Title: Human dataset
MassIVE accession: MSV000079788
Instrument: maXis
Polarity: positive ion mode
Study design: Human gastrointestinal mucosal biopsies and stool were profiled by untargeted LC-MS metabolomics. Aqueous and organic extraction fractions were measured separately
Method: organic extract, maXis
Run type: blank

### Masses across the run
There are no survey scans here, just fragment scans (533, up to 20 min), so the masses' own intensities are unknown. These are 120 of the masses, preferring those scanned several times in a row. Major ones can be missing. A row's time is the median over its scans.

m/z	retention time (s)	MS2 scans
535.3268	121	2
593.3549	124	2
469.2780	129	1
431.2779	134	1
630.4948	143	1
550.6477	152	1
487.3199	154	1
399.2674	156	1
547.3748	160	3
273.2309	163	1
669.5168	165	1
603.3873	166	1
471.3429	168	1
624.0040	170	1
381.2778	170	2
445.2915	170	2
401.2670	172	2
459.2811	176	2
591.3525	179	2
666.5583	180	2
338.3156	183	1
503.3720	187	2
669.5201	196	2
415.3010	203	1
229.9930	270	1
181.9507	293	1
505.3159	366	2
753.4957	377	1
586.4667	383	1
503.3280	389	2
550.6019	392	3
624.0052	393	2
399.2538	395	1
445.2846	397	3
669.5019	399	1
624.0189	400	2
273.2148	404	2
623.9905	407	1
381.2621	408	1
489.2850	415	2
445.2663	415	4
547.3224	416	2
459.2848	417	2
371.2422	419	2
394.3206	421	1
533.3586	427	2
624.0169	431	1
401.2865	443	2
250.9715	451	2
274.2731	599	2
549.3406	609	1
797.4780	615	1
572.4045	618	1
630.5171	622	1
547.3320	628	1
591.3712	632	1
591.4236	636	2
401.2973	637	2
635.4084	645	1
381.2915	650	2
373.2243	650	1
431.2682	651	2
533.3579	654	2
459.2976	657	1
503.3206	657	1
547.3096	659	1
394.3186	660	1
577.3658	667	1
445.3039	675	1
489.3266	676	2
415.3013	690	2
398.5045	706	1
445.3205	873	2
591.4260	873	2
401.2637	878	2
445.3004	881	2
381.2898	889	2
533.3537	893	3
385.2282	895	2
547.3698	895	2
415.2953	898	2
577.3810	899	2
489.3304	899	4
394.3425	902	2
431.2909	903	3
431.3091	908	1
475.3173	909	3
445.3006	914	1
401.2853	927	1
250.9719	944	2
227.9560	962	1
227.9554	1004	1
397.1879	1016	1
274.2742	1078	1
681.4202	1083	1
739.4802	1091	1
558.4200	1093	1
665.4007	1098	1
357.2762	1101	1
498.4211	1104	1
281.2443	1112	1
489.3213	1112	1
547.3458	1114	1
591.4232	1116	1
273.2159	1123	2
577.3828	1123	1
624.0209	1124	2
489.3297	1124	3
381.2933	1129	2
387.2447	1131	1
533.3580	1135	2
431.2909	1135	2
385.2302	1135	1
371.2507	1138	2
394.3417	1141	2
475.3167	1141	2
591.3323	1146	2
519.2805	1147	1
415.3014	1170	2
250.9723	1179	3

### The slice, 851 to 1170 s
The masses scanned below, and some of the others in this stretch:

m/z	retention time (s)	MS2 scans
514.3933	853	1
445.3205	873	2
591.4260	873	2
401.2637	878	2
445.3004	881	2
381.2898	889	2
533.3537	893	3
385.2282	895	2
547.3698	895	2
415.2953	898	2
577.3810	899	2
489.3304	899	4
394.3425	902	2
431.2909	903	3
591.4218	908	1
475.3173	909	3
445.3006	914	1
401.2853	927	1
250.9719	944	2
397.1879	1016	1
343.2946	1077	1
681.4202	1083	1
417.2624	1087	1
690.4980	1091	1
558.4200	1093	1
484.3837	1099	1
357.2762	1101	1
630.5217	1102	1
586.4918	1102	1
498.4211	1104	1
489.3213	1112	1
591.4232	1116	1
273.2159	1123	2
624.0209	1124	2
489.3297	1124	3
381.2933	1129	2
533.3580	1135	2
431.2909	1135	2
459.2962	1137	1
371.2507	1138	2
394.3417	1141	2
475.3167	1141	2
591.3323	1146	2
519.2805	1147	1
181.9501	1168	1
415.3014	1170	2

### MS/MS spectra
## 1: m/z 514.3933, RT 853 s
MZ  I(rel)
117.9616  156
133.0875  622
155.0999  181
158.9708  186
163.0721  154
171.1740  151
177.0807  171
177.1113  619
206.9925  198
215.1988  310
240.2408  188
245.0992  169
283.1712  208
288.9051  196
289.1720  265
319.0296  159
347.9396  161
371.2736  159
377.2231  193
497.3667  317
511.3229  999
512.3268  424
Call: Tentative composition C25H56NO9+. Some main peaks are unassigned, so the spectrum may be mixed.

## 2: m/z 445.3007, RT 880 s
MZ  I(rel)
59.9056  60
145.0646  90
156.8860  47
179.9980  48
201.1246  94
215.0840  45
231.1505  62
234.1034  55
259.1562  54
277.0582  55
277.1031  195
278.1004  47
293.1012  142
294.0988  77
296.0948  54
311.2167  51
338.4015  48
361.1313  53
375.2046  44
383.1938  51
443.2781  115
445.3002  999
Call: No confident formula. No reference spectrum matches.

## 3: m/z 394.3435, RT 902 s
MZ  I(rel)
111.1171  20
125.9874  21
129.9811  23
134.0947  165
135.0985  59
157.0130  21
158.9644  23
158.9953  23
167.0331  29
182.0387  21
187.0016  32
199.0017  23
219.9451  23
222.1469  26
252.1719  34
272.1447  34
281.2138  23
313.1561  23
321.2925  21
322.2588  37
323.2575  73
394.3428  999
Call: Tentative composition C28H44N+. This spectrum alone may not be enough to confirm it.

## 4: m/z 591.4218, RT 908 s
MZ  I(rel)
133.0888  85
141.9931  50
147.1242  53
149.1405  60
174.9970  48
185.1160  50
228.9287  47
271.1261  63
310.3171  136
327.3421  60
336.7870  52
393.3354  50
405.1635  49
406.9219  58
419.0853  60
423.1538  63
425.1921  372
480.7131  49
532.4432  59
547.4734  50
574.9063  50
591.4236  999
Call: Small ions: 149.1405 C5H17N4O+, 147.1242 C5H15N4O+. No confident formula. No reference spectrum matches.

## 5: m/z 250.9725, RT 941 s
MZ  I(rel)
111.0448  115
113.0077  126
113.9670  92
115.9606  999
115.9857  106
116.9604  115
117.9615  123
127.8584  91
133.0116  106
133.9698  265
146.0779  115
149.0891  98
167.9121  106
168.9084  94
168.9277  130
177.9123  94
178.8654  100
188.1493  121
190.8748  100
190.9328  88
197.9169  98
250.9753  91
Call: No confident formula. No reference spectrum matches.

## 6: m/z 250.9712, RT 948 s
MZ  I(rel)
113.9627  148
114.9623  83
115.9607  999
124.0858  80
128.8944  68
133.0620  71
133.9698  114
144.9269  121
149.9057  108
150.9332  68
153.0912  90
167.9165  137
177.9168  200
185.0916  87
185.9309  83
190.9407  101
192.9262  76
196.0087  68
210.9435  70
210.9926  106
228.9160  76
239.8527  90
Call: Formula candidates: C7H8ClN2O2S2+ 0.14. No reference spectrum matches.

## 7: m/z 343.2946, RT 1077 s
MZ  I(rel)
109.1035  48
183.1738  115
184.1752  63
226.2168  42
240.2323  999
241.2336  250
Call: Formula candidates: C19H39N2O3+ 0.29. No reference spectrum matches.

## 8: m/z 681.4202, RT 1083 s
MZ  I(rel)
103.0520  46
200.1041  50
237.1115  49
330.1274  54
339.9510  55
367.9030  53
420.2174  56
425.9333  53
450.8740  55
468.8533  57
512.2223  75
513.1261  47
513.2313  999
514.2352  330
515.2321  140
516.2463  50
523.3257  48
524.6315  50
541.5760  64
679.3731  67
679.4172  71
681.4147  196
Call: Formula candidates: C37H61O11+ 0.13. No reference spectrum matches.

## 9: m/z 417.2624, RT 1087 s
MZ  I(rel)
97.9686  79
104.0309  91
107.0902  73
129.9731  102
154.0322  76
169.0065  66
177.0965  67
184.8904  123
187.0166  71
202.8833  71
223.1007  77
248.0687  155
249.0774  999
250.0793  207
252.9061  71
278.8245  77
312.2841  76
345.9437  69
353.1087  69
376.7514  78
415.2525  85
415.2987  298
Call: Tentative composition C25H37O5+.

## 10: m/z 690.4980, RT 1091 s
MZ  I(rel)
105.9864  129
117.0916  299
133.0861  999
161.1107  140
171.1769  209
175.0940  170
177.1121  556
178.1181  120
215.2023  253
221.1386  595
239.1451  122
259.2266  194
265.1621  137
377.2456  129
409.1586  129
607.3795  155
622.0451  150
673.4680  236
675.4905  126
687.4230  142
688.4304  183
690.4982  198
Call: Tentative composition C33H72NO13+.

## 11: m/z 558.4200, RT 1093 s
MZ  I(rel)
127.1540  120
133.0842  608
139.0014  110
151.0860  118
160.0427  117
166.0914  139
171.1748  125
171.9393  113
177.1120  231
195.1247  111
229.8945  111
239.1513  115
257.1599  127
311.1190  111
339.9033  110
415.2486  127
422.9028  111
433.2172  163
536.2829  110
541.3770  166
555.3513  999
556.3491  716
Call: Tentative composition C27H60NO10+. Some main peaks are unassigned, so the spectrum may be mixed.

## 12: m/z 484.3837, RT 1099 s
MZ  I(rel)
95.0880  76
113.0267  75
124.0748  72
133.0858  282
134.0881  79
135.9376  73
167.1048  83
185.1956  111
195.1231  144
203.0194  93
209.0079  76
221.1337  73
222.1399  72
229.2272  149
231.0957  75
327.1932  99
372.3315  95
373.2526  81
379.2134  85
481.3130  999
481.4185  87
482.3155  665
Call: Tentative composition C24H54NO8+. A better scan would help confirm this. Some main peaks are unassigned, so the spectrum may be mixed.

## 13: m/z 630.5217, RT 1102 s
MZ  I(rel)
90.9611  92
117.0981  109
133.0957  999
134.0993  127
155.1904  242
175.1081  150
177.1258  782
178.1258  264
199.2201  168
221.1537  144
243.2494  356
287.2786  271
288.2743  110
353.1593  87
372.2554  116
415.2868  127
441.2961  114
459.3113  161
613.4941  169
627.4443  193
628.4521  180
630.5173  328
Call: Neutral losses: NH3 to 613.4941. Small ions: 133.0957 C5H13N2O2+. No confident formula. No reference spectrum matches.

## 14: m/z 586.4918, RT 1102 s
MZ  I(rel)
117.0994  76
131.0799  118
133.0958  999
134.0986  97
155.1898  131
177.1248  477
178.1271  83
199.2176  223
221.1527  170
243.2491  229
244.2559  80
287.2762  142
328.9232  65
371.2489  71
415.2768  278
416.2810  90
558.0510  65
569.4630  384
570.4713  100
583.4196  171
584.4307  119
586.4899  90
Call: Neutral losses: NH3 to 569.4630. Small ions: 133.0958 C5H13N2O2+, 131.0799 C5H11N2O2+. No confident formula. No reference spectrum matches.

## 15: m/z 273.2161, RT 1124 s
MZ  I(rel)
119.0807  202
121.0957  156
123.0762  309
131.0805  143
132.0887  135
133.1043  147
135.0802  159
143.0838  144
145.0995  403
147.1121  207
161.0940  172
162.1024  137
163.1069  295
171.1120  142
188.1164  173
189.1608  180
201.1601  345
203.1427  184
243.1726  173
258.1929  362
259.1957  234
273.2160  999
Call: Small ions: 131.0805 C5H11N2O2+, 121.0957 C4H13N2O2+. Formula candidates: C14H29N2O3+ 0.43. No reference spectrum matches.

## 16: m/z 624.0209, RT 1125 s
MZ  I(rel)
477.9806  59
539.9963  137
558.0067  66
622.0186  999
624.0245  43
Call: Reads as inorganic or metal-containing ion. A better scan would help confirm this.

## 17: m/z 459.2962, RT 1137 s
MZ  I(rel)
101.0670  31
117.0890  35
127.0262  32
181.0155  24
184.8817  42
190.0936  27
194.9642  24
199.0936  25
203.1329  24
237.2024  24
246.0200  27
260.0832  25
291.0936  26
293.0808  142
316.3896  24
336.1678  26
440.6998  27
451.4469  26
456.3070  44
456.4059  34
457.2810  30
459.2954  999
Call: No confident formula. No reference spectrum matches.

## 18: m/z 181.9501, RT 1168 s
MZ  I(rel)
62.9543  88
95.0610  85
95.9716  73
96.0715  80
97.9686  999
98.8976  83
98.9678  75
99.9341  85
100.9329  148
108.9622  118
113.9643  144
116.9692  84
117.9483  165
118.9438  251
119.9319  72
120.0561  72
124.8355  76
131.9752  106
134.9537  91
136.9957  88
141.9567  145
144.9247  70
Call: Reads as inorganic or metal-containing ion. A better scan would help confirm this.

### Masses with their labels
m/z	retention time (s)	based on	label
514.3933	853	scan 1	tentatively C25H56NO9+ (the spectrum may be mixed)
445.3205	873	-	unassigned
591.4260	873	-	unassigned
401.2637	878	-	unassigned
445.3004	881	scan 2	unassigned
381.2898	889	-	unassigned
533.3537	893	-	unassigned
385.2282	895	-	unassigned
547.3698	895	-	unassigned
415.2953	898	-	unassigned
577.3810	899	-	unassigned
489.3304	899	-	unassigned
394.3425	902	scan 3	tentatively C28H44N+
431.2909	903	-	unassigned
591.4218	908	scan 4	unassigned
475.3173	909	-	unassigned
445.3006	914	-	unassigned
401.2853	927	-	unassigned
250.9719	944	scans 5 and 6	unassigned
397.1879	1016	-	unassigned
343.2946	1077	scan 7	unassigned
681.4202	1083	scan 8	unassigned
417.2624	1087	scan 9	tentatively C25H37O5+
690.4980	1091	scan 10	tentatively C33H72NO13+
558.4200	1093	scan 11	tentatively C27H60NO10+ (the spectrum may be mixed)
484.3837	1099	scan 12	tentatively C24H54NO8+ (the spectrum may be mixed)
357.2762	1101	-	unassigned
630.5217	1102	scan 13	unassigned
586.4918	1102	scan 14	unassigned
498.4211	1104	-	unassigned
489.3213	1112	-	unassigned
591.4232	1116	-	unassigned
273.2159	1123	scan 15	unassigned
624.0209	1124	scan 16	probably an inorganic or metal-containing ion
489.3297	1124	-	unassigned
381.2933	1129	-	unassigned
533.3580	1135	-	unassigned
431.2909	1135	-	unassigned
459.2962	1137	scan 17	unassigned
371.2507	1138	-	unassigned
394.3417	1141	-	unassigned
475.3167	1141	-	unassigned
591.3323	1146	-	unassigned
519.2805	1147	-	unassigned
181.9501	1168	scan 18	probably an inorganic or metal-containing ion
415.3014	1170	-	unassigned